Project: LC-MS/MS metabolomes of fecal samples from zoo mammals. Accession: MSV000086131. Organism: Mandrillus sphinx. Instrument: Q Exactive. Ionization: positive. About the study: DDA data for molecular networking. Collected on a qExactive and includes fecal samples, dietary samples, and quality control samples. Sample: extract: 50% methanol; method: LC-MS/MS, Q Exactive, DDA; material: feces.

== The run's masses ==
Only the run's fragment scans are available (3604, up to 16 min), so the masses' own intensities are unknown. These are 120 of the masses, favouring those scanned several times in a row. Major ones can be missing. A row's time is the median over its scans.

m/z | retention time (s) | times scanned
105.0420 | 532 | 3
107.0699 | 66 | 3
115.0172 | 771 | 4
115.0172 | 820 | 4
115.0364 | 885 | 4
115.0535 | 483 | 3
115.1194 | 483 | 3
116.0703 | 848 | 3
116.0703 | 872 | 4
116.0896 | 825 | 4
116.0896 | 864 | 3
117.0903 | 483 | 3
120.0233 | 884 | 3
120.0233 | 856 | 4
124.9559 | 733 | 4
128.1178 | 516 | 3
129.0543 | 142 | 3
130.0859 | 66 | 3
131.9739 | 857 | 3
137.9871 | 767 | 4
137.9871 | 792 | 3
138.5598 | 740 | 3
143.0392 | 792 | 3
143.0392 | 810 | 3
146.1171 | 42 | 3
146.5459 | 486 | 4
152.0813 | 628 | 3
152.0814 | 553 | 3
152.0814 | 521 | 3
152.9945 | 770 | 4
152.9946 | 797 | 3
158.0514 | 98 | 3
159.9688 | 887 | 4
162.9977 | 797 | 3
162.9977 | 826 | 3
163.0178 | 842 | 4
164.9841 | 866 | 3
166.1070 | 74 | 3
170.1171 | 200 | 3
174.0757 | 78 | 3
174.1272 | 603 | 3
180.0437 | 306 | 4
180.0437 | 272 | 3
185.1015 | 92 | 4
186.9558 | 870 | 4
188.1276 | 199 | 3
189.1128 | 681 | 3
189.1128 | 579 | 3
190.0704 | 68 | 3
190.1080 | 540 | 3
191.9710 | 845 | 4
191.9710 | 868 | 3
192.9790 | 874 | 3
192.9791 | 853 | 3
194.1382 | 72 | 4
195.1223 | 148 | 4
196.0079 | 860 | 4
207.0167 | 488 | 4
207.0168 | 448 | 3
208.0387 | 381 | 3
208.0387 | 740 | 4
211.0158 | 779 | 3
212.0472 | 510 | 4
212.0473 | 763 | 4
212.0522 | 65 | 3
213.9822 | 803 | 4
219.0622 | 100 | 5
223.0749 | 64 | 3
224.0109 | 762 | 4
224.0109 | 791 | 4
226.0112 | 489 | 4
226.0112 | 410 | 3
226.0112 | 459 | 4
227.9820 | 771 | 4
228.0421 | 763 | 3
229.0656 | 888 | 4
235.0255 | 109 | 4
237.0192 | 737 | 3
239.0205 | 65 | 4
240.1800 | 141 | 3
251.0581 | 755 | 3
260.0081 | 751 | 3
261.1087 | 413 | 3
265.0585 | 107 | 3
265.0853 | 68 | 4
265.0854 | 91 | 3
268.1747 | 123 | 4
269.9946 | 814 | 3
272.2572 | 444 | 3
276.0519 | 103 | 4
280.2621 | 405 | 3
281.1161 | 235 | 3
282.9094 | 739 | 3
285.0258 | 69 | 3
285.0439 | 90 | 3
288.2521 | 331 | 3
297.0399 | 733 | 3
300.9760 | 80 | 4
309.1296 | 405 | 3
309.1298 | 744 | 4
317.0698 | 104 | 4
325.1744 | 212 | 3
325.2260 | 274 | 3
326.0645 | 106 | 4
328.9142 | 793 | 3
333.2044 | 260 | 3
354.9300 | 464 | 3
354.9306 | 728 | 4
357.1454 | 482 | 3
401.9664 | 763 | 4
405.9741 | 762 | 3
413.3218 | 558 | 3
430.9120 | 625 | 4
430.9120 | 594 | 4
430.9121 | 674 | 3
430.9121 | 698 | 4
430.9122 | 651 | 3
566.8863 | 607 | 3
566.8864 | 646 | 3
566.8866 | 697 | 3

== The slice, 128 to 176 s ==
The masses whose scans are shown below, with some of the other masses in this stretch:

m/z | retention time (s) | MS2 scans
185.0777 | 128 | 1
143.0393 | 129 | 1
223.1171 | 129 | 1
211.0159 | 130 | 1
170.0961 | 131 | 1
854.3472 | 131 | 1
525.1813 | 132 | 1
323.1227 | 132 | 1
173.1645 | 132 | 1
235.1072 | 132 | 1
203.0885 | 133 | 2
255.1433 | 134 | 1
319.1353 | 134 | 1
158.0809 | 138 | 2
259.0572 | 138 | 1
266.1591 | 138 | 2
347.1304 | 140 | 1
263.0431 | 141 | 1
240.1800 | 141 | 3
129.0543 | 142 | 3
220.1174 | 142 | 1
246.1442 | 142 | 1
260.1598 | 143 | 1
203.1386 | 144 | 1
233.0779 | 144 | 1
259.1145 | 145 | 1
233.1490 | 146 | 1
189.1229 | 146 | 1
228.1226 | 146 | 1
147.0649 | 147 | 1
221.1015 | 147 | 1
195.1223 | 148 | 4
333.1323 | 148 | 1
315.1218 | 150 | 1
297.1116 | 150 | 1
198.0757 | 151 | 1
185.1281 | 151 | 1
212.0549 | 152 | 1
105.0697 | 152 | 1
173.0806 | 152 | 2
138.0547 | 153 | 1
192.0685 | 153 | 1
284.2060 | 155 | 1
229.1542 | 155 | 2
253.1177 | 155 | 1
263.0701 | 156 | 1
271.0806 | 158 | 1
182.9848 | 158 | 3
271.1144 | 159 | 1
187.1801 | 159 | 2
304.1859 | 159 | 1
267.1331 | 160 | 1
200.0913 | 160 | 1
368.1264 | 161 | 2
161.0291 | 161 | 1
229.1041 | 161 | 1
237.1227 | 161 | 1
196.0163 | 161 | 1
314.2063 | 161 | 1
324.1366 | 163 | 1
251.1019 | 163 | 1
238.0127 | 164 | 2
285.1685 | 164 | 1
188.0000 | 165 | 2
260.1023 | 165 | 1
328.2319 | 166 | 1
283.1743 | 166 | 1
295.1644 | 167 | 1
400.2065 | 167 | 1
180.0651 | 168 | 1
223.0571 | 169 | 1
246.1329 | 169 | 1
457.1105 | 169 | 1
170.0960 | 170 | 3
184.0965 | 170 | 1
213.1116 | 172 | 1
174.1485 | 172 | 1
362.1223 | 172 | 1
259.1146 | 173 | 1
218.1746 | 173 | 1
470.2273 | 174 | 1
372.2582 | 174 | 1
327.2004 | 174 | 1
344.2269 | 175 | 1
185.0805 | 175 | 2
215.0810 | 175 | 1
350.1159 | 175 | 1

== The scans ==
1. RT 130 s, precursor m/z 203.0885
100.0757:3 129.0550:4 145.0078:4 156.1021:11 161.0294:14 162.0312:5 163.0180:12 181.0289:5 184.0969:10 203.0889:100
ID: Ion formula probably C7H16NaO5+. Another ion of the same compound would help confirm this.

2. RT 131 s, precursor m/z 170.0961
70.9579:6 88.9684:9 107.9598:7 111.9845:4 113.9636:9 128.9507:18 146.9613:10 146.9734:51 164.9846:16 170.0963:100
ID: Ion formula probably C12H12N+.

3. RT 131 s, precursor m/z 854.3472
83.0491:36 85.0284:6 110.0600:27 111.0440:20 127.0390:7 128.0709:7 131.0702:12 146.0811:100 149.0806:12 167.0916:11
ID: Small ions: 167.0916 C6H15O5+, 149.0806 C6H13O4+, 146.0811 C6H12NO3+, 131.0702 C6H11O3+, 128.0709 C6H10NO2+, 127.0390 C6H7O3+, 111.0440 C6H7O2+, 110.0600 C6H8NO+, 85.0284 C4H5O2+, 83.0491 C5H7O+. Formula: undetermined. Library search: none.

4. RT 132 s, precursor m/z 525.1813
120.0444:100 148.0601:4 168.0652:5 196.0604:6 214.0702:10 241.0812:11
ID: [M+H]+ of C22H28N4O11; best candidate, uncertain: Nc1ccc(C(=O)NC(CCC(=O)NC(CCC(=O)NC(CCC(=O)O)C(=O)O)C(=O)O)C(=O)O)cc1. Confidence 0.69. Class: Carboxylic acids and derivatives.
Assigned peaks: 241.0812: C10H13N2O5+; 214.0702: C9H12NO5+; 196.0604: C9H10NO4+; 168.0652: C8H10NO3+; 148.0601: C5H10NO4+; 120.0444: C7H6NO+
Possible structures for C22H28N4O11 [M+H]+ (probability): 0.69 Nc1ccc(C(=O)NC(CCC(=O)NC(CCC(=O)NC(CCC(=O)O)C(=O)O)C(=O)O)C(=O)O)cc1; 0.31 not listed

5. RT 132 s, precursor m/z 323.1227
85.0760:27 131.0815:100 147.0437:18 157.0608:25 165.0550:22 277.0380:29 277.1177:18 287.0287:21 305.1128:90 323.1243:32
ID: Ion C15H19N2O6+, likely [M+H]+ of C15H18N2O6; structure open. Confidence 0.82.
Assigned peaks: 323.1243: C15H19N2O6+ (precursor); 305.1128: C15H17N2O5+; 277.1177: C14H17N2O4+; 165.0550: C9H9O3+; 157.0608: C6H9N2O3+; 147.0437: C9H7O2+; 131.0815: C5H11N2O2+; 85.0760: C4H9N2+

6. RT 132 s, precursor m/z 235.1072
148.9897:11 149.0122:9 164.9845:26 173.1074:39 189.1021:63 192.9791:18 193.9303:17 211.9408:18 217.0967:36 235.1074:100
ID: Ion C12H15N2O3+, likely [M+H]+ of C12H14N2O3; structure open. Confidence 0.73.
Assigned peaks: 235.1074: C12H15N2O3+ (precursor); 217.0967: C12H13N2O2+; 189.1021: C11H13N2O+; 173.1074: C11H13N2+

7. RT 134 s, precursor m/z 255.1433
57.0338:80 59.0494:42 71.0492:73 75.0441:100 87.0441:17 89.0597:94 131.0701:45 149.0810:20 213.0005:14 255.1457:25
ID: Small ions: 149.0810 C6H13O4+, 89.0597 C4H9O2+, 87.0441 C4H7O2+, 75.0441 C3H7O2+, 71.0492 C4H7O+, 59.0494 C3H7O+, 57.0338 C3H5O+. Possible markers: 89.0597 (polyethylene glycol unit). Formula candidates: C11H19N4O3+ 0.17. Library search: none.

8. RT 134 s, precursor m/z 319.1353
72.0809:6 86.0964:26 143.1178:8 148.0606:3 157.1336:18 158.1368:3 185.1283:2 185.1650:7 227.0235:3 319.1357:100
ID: Small ions: 86.0964 C5H12N+, 72.0809 C4H10N+. Possible markers: 86.0964 (leucine or isoleucine immonium). Formula: undetermined. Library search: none.

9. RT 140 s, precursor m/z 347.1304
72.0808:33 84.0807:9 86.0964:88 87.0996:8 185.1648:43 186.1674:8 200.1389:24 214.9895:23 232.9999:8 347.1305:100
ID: Small ions: 86.0964 C5H12N+, 84.0807 C5H10N+, 72.0808 C4H10N+. Possible markers: 86.0964 (leucine or isoleucine immonium). Formula: undetermined. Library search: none.

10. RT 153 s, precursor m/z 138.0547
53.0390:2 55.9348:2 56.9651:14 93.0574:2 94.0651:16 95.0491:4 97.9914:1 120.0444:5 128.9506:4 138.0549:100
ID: Ion formula C7H8NO2+; adduct and structure open. Confidence 1.00. Class: Benzene and substituted derivatives.
Assigned peaks: 138.0549: C7H8NO2+ (precursor); 120.0444: C7H6NO+; 95.0491: C6H7O+; 94.0651: C6H8N+; 53.0390: C4H5+

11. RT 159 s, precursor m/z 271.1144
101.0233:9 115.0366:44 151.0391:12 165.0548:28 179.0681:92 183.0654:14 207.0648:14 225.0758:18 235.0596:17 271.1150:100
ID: Ion C11H20NaO6+, likely [M+Na]+ of C11H20O6; structure open. This scan alone may not settle the call. Confidence 0.89.
Assigned peaks: 271.1150: C11H20NaO6+ (precursor); 183.0654: C9H11O4+; 179.0681: C8H12NaO3+; 165.0548: C9H9O3+; 151.0391: C8H7O3+; 115.0366: C3H8NaO3+; 101.0233: C4H5O3+

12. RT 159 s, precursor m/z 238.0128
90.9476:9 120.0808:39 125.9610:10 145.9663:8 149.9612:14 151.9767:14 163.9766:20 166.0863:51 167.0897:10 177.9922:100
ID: Likely inorganic or metal-containing ion. Confidence 0.80.

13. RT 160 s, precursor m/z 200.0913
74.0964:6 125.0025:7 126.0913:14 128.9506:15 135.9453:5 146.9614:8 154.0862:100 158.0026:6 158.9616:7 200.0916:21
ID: Ion C9H14NO4+, likely [M+H]+ of C9H13NO4; structure open. Confidence 0.71.
Assigned peaks: 200.0916: C9H14NO4+ (precursor); 154.0862: C8H12NO2+; 126.0913: C7H12NO+
Possible structures for C9H13NO4 [M+H]+ (probability): 0.12 4-(2,6-dioxopiperidin-1-yl)butanoic acid, O=C(O)CCCN1C(=O)CCCC1=O; 0.88 not listed

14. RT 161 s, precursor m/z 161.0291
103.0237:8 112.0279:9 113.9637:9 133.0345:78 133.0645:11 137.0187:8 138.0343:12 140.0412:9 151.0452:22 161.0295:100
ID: Likely magnesium adduct ion: MgC4H9O5+. Confidence 0.55.

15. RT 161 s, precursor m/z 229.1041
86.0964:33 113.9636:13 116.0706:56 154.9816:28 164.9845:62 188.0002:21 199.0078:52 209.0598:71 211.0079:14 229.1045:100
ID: Small ions: 86.0964 C5H12N+. Possible markers: 86.0964 (leucine or isoleucine immonium). Formula: undetermined. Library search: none.

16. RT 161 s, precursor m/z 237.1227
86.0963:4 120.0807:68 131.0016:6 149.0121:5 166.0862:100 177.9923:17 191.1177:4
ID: Ion C12H17N2O3+, likely [M+H]+ of C12H16N2O3; structure open. Confidence 0.97. Class: Carboxylic acids and derivatives.
Assigned peaks: 191.1177: C11H15N2O+; 166.0862: C9H12NO2+; 120.0807: C8H10N+; 86.0963: C5H12N+
Possible structures for C12H16N2O3 [M+H]+ (probability): 0.30 Ala-phe, CC(N)C(=O)NC(Cc1ccccc1)C(=O)O; 0.70 not listed

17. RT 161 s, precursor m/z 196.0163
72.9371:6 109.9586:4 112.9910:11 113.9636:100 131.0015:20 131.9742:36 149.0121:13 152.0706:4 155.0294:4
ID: Likely inorganic or metal-containing ion. Confidence 0.80.

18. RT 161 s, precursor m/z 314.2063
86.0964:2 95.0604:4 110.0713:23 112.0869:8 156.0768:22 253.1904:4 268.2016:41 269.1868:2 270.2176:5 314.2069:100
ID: Ion formula C15H28N3O4+; adduct and structure open. Confidence 0.99.
Assigned peaks: 314.2069: C15H28N3O4+ (precursor); 270.2176: C14H28N3O2+; 269.1868: C14H25N2O3+; 268.2016: C14H26N3O2+; 253.1904: C14H25N2O2+; 156.0768: C6H10N3O2+; 112.0869: C5H10N3+; 110.0713: C5H8N3+; 95.0604: C5H7N2+; 86.0964: C5H12N+

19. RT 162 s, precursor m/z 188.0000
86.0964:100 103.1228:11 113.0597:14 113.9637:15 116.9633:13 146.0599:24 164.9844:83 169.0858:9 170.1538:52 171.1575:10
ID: Likely iron adduct ion: FeC5H10NO3+. Confidence 0.91.

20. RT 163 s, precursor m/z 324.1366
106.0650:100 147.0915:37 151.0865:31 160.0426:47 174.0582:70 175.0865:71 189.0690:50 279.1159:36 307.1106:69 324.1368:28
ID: [M+H]+ of C15H21N3O3S, probably CC1(C)SC(CNC(=O)C(N)c2ccccc2)NC1C(=O)O. Confidence 0.71.
Assigned peaks: 324.1368: C15H22N3O3S+ (precursor); 307.1106: C15H19N2O3S+; 279.1159: C14H19N2O2S+; 189.0690: C7H13N2O2S+ (piece *NCC1NC(C(=O)O)C(C)(C)S1); 175.0865: C10H11N2O+; 174.0582: C7H12NO2S+ (piece *CC1NC(C(=O)O)C(C)(C)S1); 160.0426: C6H10NO2S+ (piece *C1NC(C(=O)O)C(C)(C)S1); 151.0865: C8H11N2O+ (piece *NC(=O)C(N)c1ccccc1); 147.0915: C9H11N2+; 106.0650: C7H8N+ (piece *C(N)c1ccccc1)
Possible structures for C15H21N3O3S [M+H]+ (probability): 0.71 CC1(C)SC(CNC(=O)C(N)c2ccccc2)NC1C(=O)O; 0.29 not listed

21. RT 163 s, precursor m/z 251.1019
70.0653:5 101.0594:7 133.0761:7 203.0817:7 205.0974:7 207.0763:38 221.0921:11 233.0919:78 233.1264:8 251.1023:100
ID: Ion formula C12H15N2O4+; adduct and structure open. Confidence 0.99.
Assigned peaks: 251.1023: C12H15N2O4+ (precursor); 233.0919: C12H13N2O3+; 221.0921: C11H13N2O3+; 207.0763: C10H11N2O3+; 205.0974: C11H13N2O2+; 203.0817: C11H11N2O2+; 133.0761: C8H9N2+; 101.0594: C5H9O2+; 70.0653: C4H8N+

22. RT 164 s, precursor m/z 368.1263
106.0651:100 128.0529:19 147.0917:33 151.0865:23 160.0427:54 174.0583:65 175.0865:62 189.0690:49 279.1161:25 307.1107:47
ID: Tentatively CC1(C)SC(C(NC(=O)C(N)c2ccccc2)C(=O)O)NC1C(=O)O or a related isomer (C16H21N3O5S, [M+H]+). Confidence 0.60. Class: Carboxylic acids and derivatives.
Assigned peaks: 307.1107: C15H19N2O3S+; 279.1161: C14H19N2O2S+; 175.0865: C10H11N2O+; 174.0583: C7H12NO2S+; 160.0427: C6H10NO2S+; 151.0865: C8H11N2O+; 147.0917: C9H11N2+; 128.0529: C6H10NS+; 106.0651: C7H8N+

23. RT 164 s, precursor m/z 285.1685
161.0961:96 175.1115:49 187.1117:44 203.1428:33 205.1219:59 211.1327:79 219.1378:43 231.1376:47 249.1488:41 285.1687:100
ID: Losses from the precursor: 2 H2O to 249.1488, 3 H2O to 231.1376. Formula: undetermined. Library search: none.

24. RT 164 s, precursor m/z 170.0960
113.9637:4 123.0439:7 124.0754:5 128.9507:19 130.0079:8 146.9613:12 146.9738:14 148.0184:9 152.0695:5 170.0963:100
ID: Ion formula probably C12H12N+.

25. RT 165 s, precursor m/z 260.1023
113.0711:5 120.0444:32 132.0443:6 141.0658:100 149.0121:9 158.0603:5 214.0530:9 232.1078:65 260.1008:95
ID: Losses from the precursor: CO to 232.1078. Small ions: 141.0658 C6H9N2O2+. Formula candidates: C13H14N3O3+ 0.20. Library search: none.

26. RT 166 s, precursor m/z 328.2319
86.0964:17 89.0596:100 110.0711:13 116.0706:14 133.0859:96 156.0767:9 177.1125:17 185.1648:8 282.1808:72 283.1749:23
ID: [M+NH4]+ of C14H30O7; best candidate, uncertain: CCOCCOCCOCCOCCOCCOCCO. Confidence 0.57. Class: Organooxygen compounds. This scan alone may not settle the call.
Assigned peaks: 283.1749: C12H27O7+; 177.1125: C8H17O4+; 133.0859: C6H13O3+; 89.0596: C4H9O2+
Possible structures for C14H30O7 [M+NH4]+ (probability): 0.57 CCOCCOCCOCCOCCOCCOCCO; 0.43 not listed

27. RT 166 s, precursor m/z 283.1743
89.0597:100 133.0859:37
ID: [M+H]+ of C12H26O7, probably Hexaethylene glycol, OCCOCCOCCOCCOCCOCCO. Confidence 0.83. Class: Organooxygen compounds.
Assigned peaks: 133.0859: C6H13O3+ (piece *CCOCCOCCO); 89.0597: C4H9O2+ (piece *CCOCCO)
Possible structures for C12H26O7 [M+H]+ (probability): 0.83 Hexaethylene glycol, OCCOCCOCCOCCOCCOCCO; 0.17 not listed

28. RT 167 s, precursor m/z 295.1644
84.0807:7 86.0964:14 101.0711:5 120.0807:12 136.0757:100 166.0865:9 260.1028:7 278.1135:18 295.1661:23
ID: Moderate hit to H-Tyr-Leu-OH, CC(C)CC(NC(=O)C(N)Cc1ccc(O)cc1)C(=O)O; C15H22N2O4 as [M+H]+. The formula is firmer than the structure.
Assigned peaks: 295.1661: C15H23N2O4+ (precursor); 166.0865: C9H12NO2+; 136.0757: C8H10NO+; 120.0807: C8H10N+; 86.0964: C5H12N+; 84.0807: C5H10N+

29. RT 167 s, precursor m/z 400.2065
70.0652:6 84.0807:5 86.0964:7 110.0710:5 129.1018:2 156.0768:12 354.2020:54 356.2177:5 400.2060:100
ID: Ion C18H30N3O7+, likely [M+H]+ of C18H29N3O7; structure open. Confidence 0.77.
Assigned peaks: 400.2060: C18H30N3O7+ (precursor); 356.2177: C17H30N3O5+; 354.2020: C17H28N3O5+; 156.0768: C6H10N3O2+; 129.1018: C6H13N2O+; 110.0710: C5H8N3+; 86.0964: C5H12N+; 84.0807: C5H10N+; 70.0652: C4H8N+
Possible structures for C18H29N3O7 [M+H]+ (probability): 0.12 O=C(CCCCCCCC(=O)OCC(O)CO)NC(Cc1cnc[nH]1)C(=O)O (in silico); 0.04 CCC(CO)(CO)COC(=O)CCCCC(=O)NC(Cc1cnc[nH]1)C(=O)O (in silico); 0.84 not listed

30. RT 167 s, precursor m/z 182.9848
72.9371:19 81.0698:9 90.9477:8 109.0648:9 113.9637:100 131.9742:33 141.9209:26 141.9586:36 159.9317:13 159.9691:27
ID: Likely inorganic or metal-containing ion. Confidence 0.80.

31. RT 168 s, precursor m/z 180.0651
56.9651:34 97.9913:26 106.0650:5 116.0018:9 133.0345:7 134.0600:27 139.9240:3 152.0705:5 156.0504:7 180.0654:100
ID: Ion formula C9H10NO3+; adduct and structure open.

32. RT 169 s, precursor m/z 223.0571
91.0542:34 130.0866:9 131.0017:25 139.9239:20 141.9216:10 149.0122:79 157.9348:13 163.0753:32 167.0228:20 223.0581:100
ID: Ion formula probably C9H12NaO5+. Another ion of the same compound would help confirm this. Much of the strong signal is not assigned to this ion.

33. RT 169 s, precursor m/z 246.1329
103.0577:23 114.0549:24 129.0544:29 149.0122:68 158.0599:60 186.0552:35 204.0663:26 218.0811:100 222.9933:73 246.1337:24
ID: Ion formula probably C11H20NO5+. This scan alone may not settle the call.

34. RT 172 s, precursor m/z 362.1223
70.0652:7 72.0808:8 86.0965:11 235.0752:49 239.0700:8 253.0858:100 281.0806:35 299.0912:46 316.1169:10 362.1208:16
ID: Ion formula C18H20NO7+; adduct and structure open. Confidence 1.00.
Assigned peaks: 362.1208: C18H20NO7+ (precursor); 316.1169: C17H18NO5+; 299.0912: C17H15O5+; 281.0806: C17H13O4+; 253.0858: C16H13O3+; 239.0700: C15H11O3+; 235.0752: C16H11O2+; 86.0965: C5H12N+; 72.0808: C4H10N+; 70.0652: C4H8N+

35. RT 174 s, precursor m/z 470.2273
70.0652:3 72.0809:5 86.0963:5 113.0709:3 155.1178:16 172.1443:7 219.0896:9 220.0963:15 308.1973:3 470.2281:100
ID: Ion C25H32N3O6+, likely [M+H]+ of C25H31N3O6; structure open. Confidence 0.94.
Assigned peaks: 470.2281: C25H32N3O6+ (precursor); 308.1973: C16H26N3O3+; 220.0963: C12H14NO3+; 219.0896: C12H13NO3+•; 172.1443: C8H18N3O+; 155.1178: C8H15N2O+; 113.0709: C5H9N2O+; 86.0963: C5H12N+; 72.0809: C4H10N+; 70.0652: C4H8N+

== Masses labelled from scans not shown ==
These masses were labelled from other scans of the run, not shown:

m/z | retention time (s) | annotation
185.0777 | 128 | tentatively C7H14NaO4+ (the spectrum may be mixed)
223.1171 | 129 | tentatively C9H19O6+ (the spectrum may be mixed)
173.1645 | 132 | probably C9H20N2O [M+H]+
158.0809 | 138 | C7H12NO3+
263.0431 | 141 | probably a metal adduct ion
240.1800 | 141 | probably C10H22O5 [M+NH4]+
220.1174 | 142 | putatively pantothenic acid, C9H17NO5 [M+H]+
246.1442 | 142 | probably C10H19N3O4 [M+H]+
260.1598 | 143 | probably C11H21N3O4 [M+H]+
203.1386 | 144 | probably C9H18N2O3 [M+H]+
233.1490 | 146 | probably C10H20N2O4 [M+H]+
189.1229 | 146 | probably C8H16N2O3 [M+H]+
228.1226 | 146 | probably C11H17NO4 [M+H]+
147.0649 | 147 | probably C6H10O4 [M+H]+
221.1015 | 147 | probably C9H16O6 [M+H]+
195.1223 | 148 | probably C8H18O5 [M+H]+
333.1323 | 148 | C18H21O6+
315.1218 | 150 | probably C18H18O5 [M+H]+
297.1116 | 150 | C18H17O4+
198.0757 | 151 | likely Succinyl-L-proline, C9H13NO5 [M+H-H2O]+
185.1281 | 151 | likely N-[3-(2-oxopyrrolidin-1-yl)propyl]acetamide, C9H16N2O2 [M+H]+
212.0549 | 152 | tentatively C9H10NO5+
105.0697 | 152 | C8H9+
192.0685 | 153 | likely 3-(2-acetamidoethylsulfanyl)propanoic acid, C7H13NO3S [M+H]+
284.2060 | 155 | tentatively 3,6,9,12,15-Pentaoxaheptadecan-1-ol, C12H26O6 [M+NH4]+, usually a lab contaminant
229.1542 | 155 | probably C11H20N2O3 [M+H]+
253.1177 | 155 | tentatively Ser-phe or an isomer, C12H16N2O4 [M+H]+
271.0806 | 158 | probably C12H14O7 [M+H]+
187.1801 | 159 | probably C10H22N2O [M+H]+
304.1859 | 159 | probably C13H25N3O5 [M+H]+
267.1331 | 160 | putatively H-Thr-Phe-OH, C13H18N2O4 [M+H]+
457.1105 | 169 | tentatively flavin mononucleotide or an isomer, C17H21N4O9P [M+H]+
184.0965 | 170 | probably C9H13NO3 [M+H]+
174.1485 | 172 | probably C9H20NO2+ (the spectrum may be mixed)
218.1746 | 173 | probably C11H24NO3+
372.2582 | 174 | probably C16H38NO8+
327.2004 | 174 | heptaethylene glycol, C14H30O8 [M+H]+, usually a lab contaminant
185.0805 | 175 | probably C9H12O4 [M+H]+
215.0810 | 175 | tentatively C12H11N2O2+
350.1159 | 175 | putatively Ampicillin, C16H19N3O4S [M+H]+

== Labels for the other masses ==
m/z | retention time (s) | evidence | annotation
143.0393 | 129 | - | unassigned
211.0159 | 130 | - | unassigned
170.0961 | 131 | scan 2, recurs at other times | tentatively C12H12N+ (perhaps background, or a peak's tail)
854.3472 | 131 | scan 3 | unassigned
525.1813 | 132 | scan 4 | tentatively Nc1ccc(C(=O)NC(CCC(=O)NC(CCC(=O)NC(CCC(=O)O)C(=O)O)C(=O)O)C(=O)O)cc1, C22H28N4O11 [M+H]+
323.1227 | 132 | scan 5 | probably C15H18N2O6 [M+H]+
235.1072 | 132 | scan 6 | probably C12H14N2O3 [M+H]+
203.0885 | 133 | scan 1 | tentatively C7H16NaO5+
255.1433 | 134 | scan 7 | unassigned
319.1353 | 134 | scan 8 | unassigned
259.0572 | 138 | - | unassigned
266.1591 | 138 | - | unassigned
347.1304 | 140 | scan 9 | unassigned
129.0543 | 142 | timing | probably [M+H-H2O]+ of the molecule that gives 147.0649 (C6H10O4)
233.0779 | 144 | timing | probably [M+K]+ of the molecule that gives 195.1223 (C8H18O5)
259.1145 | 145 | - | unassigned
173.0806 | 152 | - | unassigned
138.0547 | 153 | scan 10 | C7H8NO2+
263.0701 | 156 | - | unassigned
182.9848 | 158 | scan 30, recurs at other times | probably an inorganic or metal-containing ion (perhaps background, or a peak's tail)
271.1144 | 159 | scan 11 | probably C11H20O6 [M+Na]+
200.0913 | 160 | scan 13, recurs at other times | probably C9H13NO4 [M+H]+ (perhaps background, or a peak's tail)
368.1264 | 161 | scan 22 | tentatively CC1(C)SC(C(NC(=O)C(N)c2ccccc2)C(=O)O)NC1C(=O)O or an isomer, C16H21N3O5S [M+H]+
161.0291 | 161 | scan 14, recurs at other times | probably a magnesium adduct ion (perhaps background, or a peak's tail)
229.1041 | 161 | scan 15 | unassigned
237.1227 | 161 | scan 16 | probably C12H16N2O3 [M+H]+
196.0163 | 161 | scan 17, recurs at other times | probably an inorganic or metal-containing ion (perhaps background, or a peak's tail)
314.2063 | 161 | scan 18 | C15H28N3O4+
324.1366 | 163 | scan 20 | likely CC1(C)SC(CNC(=O)C(N)c2ccccc2)NC1C(=O)O, C15H21N3O3S [M+H]+
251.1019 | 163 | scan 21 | C12H15N2O4+
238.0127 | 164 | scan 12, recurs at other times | probably an inorganic or metal-containing ion (perhaps background, or a peak's tail)
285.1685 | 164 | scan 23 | unassigned
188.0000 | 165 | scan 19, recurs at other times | probably an iron adduct ion (perhaps background, or a peak's tail)
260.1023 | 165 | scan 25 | unassigned
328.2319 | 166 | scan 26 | tentatively CCOCCOCCOCCOCCOCCOCCO, C14H30O7 [M+NH4]+, usually a lab contaminant
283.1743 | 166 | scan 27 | likely Hexaethylene glycol, C12H26O7 [M+H]+, usually a lab contaminant
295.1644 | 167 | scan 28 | tentatively H-Tyr-Leu-OH or an isomer, C15H22N2O4 [M+H]+
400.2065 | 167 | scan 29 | probably C18H29N3O7 [M+H]+
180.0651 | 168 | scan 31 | probably C9H10NO3+
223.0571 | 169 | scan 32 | tentatively C9H12NaO5+ (the spectrum may be mixed)
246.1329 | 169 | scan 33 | tentatively C11H20NO5+
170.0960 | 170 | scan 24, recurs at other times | tentatively C12H12N+ (perhaps background, or a peak's tail)
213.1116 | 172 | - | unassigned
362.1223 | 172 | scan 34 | C18H20NO7+
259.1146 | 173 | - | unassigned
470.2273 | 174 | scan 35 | probably C25H31N3O6 [M+H]+
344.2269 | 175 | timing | probably [M+NH4]+ of the molecule that gives 327.2004 (heptaethylene glycol), usually a lab contaminant

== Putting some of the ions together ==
- At 147 s, 2 masses probably come from one molecule, C6H10O4: 147.0649 [M+H]+ and 129.0543 [M+H-H2O]+.
- At 148 s, 2 masses probably come from one molecule, C8H18O5: 195.1223 [M+H]+ and 233.0779 [M+K]+.
- At 174 s, 2 masses probably come from one molecule, heptaethylene glycol (C14H30O8), usually a lab contaminant: 327.2004 [M+H]+ and 344.2269 [M+NH4]+.